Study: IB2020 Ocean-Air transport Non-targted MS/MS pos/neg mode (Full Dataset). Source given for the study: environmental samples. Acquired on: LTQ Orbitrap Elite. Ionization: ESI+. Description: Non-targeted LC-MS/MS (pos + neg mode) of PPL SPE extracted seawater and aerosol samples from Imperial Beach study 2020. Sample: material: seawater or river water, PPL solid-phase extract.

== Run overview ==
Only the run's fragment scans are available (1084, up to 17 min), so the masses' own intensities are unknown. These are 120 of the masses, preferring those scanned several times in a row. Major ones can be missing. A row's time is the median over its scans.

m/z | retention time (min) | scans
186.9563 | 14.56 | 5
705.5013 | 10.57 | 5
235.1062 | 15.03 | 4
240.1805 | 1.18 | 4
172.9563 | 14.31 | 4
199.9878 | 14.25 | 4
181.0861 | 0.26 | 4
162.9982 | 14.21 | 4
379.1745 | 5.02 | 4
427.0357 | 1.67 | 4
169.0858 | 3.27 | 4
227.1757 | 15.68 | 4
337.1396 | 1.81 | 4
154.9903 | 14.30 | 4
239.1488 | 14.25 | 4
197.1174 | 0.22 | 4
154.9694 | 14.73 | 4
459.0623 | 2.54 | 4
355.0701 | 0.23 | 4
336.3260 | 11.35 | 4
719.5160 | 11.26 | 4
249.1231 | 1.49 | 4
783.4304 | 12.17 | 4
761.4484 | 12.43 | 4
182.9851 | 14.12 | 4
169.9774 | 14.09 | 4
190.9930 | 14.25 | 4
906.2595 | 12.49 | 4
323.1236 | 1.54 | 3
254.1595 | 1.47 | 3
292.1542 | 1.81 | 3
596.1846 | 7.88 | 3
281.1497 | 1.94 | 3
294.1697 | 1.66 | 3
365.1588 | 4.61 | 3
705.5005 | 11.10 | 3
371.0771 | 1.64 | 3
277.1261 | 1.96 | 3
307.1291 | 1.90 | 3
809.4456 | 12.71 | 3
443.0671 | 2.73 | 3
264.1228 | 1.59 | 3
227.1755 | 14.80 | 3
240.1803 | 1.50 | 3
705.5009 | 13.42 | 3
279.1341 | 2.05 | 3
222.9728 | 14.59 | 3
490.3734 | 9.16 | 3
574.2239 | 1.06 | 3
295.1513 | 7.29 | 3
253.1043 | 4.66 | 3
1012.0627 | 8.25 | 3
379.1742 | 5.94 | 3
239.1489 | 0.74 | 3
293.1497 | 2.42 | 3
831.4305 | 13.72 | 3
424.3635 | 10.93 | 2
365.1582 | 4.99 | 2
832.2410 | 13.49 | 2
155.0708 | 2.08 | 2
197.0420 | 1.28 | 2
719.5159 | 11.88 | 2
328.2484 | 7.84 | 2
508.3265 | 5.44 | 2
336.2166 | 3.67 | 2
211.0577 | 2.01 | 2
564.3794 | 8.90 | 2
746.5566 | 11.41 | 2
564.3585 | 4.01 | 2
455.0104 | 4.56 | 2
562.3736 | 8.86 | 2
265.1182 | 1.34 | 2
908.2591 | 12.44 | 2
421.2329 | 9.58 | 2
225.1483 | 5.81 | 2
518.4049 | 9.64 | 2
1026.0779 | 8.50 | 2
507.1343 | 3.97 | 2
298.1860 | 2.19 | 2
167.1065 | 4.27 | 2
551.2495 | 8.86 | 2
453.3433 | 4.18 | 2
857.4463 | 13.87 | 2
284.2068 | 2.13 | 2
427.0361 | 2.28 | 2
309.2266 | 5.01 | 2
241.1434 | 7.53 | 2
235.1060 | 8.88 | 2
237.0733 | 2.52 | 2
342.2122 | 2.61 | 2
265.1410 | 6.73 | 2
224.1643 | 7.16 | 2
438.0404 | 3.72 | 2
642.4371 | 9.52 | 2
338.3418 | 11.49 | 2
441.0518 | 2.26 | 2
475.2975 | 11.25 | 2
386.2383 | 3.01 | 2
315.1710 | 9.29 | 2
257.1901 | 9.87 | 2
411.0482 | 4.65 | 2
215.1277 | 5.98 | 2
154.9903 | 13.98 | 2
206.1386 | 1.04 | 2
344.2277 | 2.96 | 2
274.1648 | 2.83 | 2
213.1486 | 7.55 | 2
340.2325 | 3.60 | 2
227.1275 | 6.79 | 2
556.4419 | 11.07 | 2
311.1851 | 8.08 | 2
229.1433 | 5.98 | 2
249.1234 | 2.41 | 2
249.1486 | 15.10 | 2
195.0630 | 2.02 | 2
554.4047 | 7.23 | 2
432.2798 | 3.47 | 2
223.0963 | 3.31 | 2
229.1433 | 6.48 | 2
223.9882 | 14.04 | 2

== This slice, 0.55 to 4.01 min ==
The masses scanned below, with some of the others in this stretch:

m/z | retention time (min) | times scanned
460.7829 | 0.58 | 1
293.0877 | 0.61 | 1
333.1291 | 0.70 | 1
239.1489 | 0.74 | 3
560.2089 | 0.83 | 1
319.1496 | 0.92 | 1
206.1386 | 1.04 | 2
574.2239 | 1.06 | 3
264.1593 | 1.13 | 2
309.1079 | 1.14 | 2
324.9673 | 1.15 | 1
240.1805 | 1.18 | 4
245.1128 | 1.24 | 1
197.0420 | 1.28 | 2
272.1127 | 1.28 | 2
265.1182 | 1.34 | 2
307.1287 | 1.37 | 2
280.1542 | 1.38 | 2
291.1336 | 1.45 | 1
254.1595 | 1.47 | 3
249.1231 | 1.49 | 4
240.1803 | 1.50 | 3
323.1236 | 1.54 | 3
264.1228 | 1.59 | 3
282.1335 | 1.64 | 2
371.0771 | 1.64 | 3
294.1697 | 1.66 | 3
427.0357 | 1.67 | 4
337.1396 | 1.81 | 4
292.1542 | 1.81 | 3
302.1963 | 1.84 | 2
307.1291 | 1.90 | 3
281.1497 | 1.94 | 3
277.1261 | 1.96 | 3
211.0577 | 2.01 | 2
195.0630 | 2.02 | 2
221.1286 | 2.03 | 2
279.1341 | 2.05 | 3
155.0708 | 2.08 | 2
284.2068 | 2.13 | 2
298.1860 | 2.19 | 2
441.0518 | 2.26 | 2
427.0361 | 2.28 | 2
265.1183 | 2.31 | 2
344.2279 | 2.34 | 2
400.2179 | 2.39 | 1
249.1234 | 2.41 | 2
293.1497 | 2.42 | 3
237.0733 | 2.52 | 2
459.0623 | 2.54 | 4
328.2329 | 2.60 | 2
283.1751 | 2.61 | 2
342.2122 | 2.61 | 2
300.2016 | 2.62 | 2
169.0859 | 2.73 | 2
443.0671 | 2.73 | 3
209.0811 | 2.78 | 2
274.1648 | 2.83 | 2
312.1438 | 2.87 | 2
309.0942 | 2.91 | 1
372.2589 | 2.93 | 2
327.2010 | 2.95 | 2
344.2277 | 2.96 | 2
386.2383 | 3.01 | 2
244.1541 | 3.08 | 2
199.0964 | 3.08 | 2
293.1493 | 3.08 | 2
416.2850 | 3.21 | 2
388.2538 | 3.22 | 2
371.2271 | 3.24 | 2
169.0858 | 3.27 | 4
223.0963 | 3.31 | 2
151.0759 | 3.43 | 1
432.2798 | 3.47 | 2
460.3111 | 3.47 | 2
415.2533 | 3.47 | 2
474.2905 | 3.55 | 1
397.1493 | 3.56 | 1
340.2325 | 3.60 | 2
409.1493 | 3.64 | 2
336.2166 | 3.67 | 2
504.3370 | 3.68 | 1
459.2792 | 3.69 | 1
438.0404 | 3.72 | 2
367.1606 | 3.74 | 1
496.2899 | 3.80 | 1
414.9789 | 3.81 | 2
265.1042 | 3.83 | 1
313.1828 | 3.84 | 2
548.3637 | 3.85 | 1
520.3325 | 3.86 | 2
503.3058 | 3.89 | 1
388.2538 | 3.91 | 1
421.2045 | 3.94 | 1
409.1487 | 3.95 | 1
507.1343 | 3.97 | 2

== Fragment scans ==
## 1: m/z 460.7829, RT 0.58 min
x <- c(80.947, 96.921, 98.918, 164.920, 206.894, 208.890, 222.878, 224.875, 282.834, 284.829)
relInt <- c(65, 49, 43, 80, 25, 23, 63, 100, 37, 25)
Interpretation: Likely inorganic or metal-containing ion.

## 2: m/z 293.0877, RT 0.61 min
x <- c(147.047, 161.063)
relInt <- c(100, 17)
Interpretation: The ion at 147.047 would be the monomer if this is a proton-bound dimer. Ranked ion formulas (unconfirmed): C12H21O4S2+ 0.66. If right, neutral C12H20O4S2, [M+H]+. Assuming C12H21O4S2+: assigned product ions: 161.063 C7H13O2S+, 147.047 C6H11O2S+.

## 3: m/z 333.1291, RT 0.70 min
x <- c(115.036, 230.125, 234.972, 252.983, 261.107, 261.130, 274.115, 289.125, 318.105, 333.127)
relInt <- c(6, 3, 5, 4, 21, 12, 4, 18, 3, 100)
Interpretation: Unknown.

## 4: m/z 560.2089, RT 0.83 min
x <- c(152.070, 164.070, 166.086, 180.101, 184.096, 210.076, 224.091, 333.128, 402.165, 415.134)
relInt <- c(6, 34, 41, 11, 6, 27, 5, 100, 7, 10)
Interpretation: By mass alone: 166.086 C9H12NO2+, 152.070 C8H10NO2+. Ranked ion formulas (unconfirmed): C23H34N3O13+ 0.14.

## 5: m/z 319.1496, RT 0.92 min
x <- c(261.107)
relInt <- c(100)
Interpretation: Tentative composition C13H23N2O7+. This ion alone may not settle the call.
Fragment ions: 261.107 = C10H17N2O6+ (C3H6O lost)

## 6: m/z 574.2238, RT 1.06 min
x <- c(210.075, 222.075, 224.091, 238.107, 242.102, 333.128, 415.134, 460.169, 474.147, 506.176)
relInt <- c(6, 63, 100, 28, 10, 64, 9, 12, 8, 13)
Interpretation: Ranked ion formulas (unconfirmed): C24H36N3O13+ 0.12.

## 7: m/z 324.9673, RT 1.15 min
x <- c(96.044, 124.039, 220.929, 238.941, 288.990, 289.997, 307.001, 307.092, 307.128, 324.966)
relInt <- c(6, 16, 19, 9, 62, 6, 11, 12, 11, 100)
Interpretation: Mass differences fit HCl to 288.990. By mass alone: 124.039 C6H6NO2+.

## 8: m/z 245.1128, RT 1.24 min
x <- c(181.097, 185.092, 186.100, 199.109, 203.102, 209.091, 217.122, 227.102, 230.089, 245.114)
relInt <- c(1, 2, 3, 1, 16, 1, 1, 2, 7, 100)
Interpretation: Mass differences fit H2O to 227.102, C2H2O to 203.102, C2H4O2 to 185.092.

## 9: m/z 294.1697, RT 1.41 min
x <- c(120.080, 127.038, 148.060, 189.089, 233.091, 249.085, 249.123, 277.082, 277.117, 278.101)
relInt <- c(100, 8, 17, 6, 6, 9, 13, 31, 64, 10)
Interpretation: Likely metal adduct ion. A better scan would help confirm this.

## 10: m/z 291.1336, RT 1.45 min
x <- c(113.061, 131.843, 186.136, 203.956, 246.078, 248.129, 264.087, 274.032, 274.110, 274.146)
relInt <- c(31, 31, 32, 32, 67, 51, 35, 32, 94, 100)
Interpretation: Composition C15H19N2O4+; not identified further. A better scan would help confirm this. Much of the strong signal is not assigned to this ion.

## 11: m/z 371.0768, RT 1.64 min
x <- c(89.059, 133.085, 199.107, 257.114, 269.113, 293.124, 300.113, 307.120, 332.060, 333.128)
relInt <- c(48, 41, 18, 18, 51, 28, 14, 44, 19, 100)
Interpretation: By mass alone: 133.085 C6H13O3+, 89.059 C4H9O2+. Possible markers: 133.085 (polyethylene glycol unit), 89.059 (polyethylene glycol unit).

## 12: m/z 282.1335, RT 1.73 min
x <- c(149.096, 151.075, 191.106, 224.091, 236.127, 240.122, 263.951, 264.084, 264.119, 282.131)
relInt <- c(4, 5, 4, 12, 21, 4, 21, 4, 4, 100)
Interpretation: Likely formula C14H19NO5 ([M+H]+, ion C14H20NO5+). A better scan would help confirm this.
Fragment ions: 149.096 = C10H13O+ | 151.075 = C9H11O2+ | 191.106 = C12H15O2+ (C2H5NO3 lost) | 224.091 = C11H14NO4+ (C3H6O lost) | 236.127 = C13H18NO3+ (CH2O2 lost) | 240.122 = C12H18NO4+ (C2H2O lost) | 282.131 = C14H20NO5+ (precursor)
Ranked candidates for C14H19NO5 [M+H]+: CC(=O)C=CC=C(C)C1CNC(C(=O)O)C1CC(=O)O (in silico), p=0.18 | something else, p=0.82

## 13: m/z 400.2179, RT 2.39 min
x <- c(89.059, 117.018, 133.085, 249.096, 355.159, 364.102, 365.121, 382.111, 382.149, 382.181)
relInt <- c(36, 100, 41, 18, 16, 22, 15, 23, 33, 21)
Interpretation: Mass differences fit C2H7N to 355.159. By mass alone: 133.085 C6H13O3+, 89.059 C4H9O2+. Possible markers: 133.085 (polyethylene glycol unit), 89.059 (polyethylene glycol unit). Ranked ion formulas (unconfirmed): C16H34NO10+ 0.15.

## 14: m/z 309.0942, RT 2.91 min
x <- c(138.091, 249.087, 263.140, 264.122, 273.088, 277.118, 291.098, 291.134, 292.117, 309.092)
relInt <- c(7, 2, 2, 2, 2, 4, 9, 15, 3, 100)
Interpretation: Tentative composition C13H18NaO7+. A better scan would help confirm this.

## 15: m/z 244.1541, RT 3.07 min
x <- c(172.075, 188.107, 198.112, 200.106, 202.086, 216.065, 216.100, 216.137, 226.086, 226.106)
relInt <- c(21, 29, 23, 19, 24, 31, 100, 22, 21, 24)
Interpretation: Composition C12H22NO4+; not identified further. A better scan would help confirm this.

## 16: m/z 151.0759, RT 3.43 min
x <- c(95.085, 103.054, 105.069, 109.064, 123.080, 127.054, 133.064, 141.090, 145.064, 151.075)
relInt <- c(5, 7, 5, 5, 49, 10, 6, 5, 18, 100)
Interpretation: Mass differences fit H2O to 133.064, CO to 123.080. By mass alone: 123.080 C8H11O+, 109.064 C7H9O+, 105.069 C8H9+, 103.054 C8H7+, 95.085 C7H11+.

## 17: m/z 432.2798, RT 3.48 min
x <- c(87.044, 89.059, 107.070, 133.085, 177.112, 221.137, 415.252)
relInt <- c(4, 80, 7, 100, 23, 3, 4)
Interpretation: [M+NH4]+ of C18H38O10, probably Nonaethylene glycol, OCCOCCOCCOCCOCCOCCOCCOCCOCCO. Class: Organooxygen compounds.
Fragment ions: 87.044 = C4H7O2+ | 89.059 = C4H9O2+ (*CCOCCO) | 107.070 = C4H11O3+ (*OCCOCCO) | 133.085 = C6H13O3+ (*CCOCCOCCO) | 177.112 = C8H17O4+ (*CCOCCOCCOCCO)
Ranked candidates for C18H38O10 [M+NH4]+: Nonaethylene glycol, OCCOCCOCCOCCOCCOCCOCCOCCOCCO, p=0.88 | something else, p=0.12

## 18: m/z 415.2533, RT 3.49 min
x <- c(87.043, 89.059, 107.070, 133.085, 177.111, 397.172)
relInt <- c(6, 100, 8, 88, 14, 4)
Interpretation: Appears at about the same time as scan 17, and the two masses fit one molecule, C18H38O10, as [M+NH4]+ there and [M+H]+ here. [M+H]+ of C18H38O10; best candidate, uncertain: Nonaethylene glycol, OCCOCCOCCOCCOCCOCCOCCOCCOCCO.
Fragment ions: 87.043 = C4H7O2+ | 89.059 = C4H9O2+ | 107.070 = C4H11O3+ | 133.085 = C6H13O3+ | 177.111 = C8H17O4+
Ranked candidates for C18H38O10 [M+H]+: Nonaethylene glycol, OCCOCCOCCOCCOCCOCCOCCOCCOCCO, p=0.59 | something else, p=0.41

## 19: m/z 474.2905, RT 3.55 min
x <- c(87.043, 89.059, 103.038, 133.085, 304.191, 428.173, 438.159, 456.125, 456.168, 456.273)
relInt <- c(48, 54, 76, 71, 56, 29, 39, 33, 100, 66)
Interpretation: Composition C20H44NO11+; not identified further. A better scan would help confirm this.

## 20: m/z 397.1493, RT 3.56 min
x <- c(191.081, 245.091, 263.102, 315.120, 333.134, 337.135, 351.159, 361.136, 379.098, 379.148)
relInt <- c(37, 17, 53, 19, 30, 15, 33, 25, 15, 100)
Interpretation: Likely metal adduct ion. A better scan would help confirm this.

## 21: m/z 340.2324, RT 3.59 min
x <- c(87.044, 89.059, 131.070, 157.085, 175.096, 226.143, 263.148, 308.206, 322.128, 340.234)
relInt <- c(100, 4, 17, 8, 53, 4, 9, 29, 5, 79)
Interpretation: Mass differences fit CH4O to 308.206. Ranked ion formulas (unconfirmed): C15H34NO7+ 0.52. Assuming C15H34NO7+: fragment formulas: 308.206 C14H30NO6+, 263.148 C12H23O6+, 175.096 C8H15O4+, 157.085 C8H13O3+, 131.070 C6H11O3+, 89.059 C4H9O2+, 87.044 C4H7O2+.

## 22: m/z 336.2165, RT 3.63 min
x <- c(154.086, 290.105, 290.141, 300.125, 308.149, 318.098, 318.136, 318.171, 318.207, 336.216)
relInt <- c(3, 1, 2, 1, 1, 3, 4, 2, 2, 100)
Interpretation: Probably not a sample metabolite as such: calcium adduct ion, CaC13H34N3O4+.

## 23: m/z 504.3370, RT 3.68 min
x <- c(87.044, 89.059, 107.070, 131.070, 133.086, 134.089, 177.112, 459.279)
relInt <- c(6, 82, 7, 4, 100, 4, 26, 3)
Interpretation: [M+NH4]+ of C22H46O11; best candidate, uncertain: CCOCCOCCOCCOCCOCCOCCOCCOCCOCCOCCO.
Fragment ions: 87.044 = C4H7O2+ | 89.059 = C4H9O2+ | 107.070 = C4H11O3+ | 133.086 = C6H13O3+ | 177.112 = C8H17O4+
Ranked candidates for C22H46O11 [M+NH4]+: CCOCCOCCOCCOCCOCCOCCOCCOCCOCCOCCO, p=0.64 | OCCOCCOCCOCCOCCCCOCCOCCOCCOCCOCCO, p=0.03 | something else, p=0.33

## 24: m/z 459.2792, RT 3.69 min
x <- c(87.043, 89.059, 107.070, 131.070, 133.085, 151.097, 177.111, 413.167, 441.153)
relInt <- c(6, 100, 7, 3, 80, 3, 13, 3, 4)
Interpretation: [M+H]+ of C20H42O11, probably decaethylene glycol, OCCOCCOCCOCCOCCOCCOCCOCCOCCOCCO.
Fragment ions: 87.043 = C4H7O2+ | 89.059 = C4H9O2+ (*CCOCCO) | 107.070 = C4H11O3+ (*OCCOCCO) | 133.085 = C6H13O3+ (*CCOCCOCCO) | 177.111 = C8H17O4+ (*CCOCCOCCOCCO)
Ranked candidates for C20H42O11 [M+H]+: decaethylene glycol, OCCOCCOCCOCCOCCOCCOCCOCCOCCOCCO, p=0.71 | something else, p=0.29

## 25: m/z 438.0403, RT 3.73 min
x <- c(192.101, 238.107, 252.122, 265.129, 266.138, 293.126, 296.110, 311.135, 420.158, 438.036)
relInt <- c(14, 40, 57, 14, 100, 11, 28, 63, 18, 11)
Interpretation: No annotation.

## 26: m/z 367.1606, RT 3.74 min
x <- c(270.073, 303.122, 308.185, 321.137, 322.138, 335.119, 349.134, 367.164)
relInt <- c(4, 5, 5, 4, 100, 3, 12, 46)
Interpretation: Tentative composition C16H23N4O6+. A better scan would help confirm this.
Fragment ions: 322.138 = C15H20N3O5+ (CH3NO lost)

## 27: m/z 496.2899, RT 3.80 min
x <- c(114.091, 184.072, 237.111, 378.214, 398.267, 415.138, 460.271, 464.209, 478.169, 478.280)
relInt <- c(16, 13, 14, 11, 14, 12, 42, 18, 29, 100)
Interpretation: Tentative composition C26H42NO8+.

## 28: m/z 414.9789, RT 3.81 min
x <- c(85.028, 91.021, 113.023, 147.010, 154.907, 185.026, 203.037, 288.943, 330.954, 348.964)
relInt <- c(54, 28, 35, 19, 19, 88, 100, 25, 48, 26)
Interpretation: By mass alone: 113.023 C5H5O3+, 85.028 C4H5O2+.

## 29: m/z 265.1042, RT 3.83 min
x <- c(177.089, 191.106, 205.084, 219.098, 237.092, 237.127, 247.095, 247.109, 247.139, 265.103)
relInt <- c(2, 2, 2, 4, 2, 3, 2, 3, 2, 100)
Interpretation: Tentative composition C12H18NaO5+. This ion alone may not settle the call.

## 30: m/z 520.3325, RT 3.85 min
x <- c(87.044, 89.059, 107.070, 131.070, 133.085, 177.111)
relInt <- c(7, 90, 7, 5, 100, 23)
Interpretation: undecaethylene glycol, C22H46O12, [M+NH4]+, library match (level 2). SMILES OCCOCCOCCOCCOCCOCCOCCOCCOCCOCCOCCO.
Fragment ions: 87.044 = C4H7O2+ | 89.059 = C4H9O2+ (*CCOCCO) | 131.070 = C6H11O3+ | 133.085 = C6H13O3+ (*CCOCCOCCO) | 177.111 = C8H17O4+ (*CCOCCOCCOCCO)

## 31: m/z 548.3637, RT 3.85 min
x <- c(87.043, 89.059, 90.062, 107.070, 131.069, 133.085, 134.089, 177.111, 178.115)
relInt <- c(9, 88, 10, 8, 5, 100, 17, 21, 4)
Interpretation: Likely formula C24H50O12 ([M+NH4]+, ion C24H54NO12+).
Fragment ions: 87.043 = C4H7O2+ | 89.059 = C4H9O2+ | 107.070 = C4H11O3+ | 131.069 = C6H11O3+ | 133.085 = C6H13O3+ | 177.111 = C8H17O4+
Ranked candidates for C24H50O12 [M+NH4]+: CCOCCOCCOCCOCCOCCOCCOCCOCCOCCOCCOCCO (in silico), p=0.13 | something else, p=0.87

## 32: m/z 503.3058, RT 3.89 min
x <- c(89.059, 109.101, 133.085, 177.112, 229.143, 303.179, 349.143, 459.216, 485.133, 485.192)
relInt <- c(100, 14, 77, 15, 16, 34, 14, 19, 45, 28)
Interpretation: [M+H]+ of C22H46O12, probably undecaethylene glycol, OCCOCCOCCOCCOCCOCCOCCOCCOCCOCCOCCO.
Fragment ions: 89.059 = C4H9O2+ (*CCOCCO) | 109.101 = C8H13+ | 133.085 = C6H13O3+ (*CCOCCOCCO) | 177.112 = C8H17O4+ (*CCOCCOCCOCCO) | 229.143 = C12H21O4+
Ranked candidates for C22H46O12 [M+H]+: undecaethylene glycol, OCCOCCOCCOCCOCCOCCOCCOCCOCCOCCOCCO, p=0.83 | something else, p=0.17

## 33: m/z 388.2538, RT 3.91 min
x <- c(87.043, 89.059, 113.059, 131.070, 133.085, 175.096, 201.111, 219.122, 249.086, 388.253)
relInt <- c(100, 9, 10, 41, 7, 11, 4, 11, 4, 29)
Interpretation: [M+NH4]+ of C16H34O9; a weak lead is Octaethylene glycol, OCCOCCOCCOCCOCCOCCOCCOCCO or something close to it. Class: Organooxygen compounds.
Fragment ions: 87.043 = C4H7O2+ | 89.059 = C4H9O2+ | 113.059 = C6H9O2+ | 131.070 = C6H11O3+ | 133.085 = C6H13O3+ | 175.096 = C8H15O4+ | 388.253 = C16H38NO9+ (precursor)
Ranked candidates for C16H34O9 [M+NH4]+: Octaethylene glycol, OCCOCCOCCOCCOCCOCCOCCOCCO, p=0.33 | something else, p=0.67

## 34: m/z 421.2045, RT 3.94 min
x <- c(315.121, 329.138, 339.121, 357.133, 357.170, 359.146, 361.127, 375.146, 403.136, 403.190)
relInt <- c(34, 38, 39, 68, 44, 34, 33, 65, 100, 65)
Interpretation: Likely metal adduct ion.

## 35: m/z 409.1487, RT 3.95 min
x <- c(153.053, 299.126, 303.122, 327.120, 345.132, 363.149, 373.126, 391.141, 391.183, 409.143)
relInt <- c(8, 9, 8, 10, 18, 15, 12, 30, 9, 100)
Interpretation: Mass differences fit 2 H2O to 373.126, CH2O2 + H2O to 345.132.

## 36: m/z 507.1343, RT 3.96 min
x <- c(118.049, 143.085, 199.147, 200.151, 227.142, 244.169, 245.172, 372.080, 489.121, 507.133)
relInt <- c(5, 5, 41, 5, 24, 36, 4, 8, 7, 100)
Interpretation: Mass differences fit H2O to 489.121. By mass alone: 143.085 C11H11+, 118.049 C4H8NO3+.

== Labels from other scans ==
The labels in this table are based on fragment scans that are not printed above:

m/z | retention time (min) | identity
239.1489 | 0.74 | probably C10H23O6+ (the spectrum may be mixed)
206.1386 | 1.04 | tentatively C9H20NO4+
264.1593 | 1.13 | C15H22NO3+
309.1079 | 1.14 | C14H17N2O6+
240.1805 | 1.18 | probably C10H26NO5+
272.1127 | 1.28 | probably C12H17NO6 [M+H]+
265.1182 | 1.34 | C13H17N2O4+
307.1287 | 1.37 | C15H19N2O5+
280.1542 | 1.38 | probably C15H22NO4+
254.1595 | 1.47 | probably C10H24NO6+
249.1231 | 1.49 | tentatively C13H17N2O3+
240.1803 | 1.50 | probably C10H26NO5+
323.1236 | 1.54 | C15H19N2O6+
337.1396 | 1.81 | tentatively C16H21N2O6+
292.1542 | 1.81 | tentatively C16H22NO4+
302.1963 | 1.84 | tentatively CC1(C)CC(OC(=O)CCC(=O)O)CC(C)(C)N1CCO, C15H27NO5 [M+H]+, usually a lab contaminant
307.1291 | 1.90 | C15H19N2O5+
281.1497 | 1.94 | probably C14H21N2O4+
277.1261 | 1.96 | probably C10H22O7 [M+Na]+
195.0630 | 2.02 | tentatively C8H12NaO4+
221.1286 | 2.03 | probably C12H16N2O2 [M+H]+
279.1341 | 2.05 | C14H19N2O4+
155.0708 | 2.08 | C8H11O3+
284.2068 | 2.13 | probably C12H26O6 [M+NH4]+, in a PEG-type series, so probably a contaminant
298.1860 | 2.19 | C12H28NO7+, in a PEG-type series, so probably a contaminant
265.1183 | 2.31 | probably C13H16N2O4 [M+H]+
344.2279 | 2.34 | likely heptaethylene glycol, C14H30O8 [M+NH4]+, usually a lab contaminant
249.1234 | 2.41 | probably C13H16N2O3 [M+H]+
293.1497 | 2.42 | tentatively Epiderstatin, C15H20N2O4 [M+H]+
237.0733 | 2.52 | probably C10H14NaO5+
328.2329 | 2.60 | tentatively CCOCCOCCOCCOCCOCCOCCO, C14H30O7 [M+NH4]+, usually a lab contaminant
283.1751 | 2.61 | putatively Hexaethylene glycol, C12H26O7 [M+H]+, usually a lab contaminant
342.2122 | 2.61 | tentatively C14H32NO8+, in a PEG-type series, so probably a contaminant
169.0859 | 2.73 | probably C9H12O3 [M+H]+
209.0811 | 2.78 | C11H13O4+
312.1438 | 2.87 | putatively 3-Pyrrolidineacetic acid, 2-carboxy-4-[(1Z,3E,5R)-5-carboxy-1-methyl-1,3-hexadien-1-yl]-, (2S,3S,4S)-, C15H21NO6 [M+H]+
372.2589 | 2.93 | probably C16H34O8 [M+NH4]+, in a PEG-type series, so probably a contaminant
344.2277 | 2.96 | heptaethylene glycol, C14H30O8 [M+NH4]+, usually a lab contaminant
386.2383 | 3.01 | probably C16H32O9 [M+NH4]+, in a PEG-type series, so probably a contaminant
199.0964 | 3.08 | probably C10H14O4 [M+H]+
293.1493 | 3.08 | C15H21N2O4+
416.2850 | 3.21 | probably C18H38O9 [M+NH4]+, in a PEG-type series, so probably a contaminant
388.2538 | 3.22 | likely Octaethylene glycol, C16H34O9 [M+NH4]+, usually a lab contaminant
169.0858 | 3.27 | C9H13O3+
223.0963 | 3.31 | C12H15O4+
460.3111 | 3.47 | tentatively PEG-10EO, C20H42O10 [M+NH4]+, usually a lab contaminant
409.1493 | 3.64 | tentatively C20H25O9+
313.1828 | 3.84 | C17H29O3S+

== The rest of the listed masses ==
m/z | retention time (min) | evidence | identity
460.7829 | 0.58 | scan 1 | probably an inorganic or metal-containing ion
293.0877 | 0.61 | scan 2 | not assigned
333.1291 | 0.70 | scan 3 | not assigned
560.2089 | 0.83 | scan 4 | not assigned
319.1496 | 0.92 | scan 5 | tentatively C13H23N2O7+
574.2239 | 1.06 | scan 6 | not assigned
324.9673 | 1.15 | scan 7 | not assigned
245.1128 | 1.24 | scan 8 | not assigned
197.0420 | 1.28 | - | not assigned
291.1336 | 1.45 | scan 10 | probably C15H19N2O4+ (the spectrum may be mixed)
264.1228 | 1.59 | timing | probably [M+H-H2O]+ of the molecule that gives 282.1335 (C14H19NO5)
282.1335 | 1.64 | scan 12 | probably C14H19NO5 [M+H]+
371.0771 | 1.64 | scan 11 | not assigned
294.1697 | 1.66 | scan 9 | probably a metal adduct ion
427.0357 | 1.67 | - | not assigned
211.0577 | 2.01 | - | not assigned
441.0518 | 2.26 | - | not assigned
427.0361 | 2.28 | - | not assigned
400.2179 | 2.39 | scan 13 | not assigned
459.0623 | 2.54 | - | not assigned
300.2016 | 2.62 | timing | probably [M+NH4]+ of the molecule that gives 283.1751 (putatively Hexaethylene glycol), usually a lab contaminant
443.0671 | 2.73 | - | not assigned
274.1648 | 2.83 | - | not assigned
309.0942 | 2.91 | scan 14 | tentatively C13H18NaO7+
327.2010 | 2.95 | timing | probably [M+H]+ of the molecule that gives 344.2277 (heptaethylene glycol), usually a lab contaminant
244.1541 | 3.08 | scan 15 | probably C12H22NO4+
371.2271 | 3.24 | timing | probably [M+H]+ of the molecule that gives 388.2538 (likely Octaethylene glycol), usually a lab contaminant
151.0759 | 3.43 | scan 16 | not assigned
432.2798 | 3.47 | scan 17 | likely Nonaethylene glycol, C18H38O10 [M+NH4]+, usually a lab contaminant
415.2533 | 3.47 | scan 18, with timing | probably [M+H]+ of the molecule that gives 432.2798 (likely Nonaethylene glycol), usually a lab contaminant
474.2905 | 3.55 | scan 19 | probably C20H44NO11+, in a PEG-type series, so probably a contaminant
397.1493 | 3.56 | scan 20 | probably a metal adduct ion
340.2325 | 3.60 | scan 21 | not assigned
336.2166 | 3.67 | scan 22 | probably a calcium adduct ion
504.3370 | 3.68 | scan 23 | tentatively CCOCCOCCOCCOCCOCCOCCOCCOCCOCCOCCO, C22H46O11 [M+NH4]+, usually a lab contaminant
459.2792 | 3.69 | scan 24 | likely decaethylene glycol, C20H42O11 [M+H]+, usually a lab contaminant
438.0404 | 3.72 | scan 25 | not assigned
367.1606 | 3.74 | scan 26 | tentatively C16H23N4O6+
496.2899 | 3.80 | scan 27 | tentatively C26H42NO8+
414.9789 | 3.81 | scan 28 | not assigned
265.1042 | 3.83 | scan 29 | tentatively C12H18NaO5+
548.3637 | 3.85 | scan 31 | probably C24H50O12 [M+NH4]+, in a PEG-type series, so probably a contaminant
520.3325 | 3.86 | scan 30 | putatively undecaethylene glycol, C22H46O12 [M+NH4]+, usually a lab contaminant
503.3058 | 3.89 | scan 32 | likely undecaethylene glycol, C22H46O12 [M+H]+, usually a lab contaminant
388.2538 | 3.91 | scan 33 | tentatively Octaethylene glycol or an isomer, C16H34O9 [M+NH4]+, usually a lab contaminant
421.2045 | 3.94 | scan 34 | probably a metal adduct ion
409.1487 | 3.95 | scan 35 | not assigned
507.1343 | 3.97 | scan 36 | not assigned

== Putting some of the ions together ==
- At 1.64 min, 2 masses probably come from one molecule, C14H19NO5: 282.1335 [M+H]+ and 264.1228 [M+H-H2O]+.
- At 2.61 min, 2 masses probably come from one molecule, putatively Hexaethylene glycol (C12H26O7), usually a lab contaminant: 283.1751 [M+H]+ and 300.2016 [M+NH4]+.
- At 2.96 min, 2 masses probably come from one molecule, heptaethylene glycol (C14H30O8), usually a lab contaminant: 344.2277 [M+NH4]+ and 327.2010 [M+H]+.
- At 3.22 min, 2 masses probably come from one molecule, likely Octaethylene glycol (C16H34O9), usually a lab contaminant: 388.2538 [M+NH4]+ and 371.2271 [M+H]+.
- At 3.47 min, 2 masses probably come from one molecule, likely Nonaethylene glycol (C18H38O10), usually a lab contaminant: 432.2798 [M+NH4]+ and 415.2533 [M+H]+.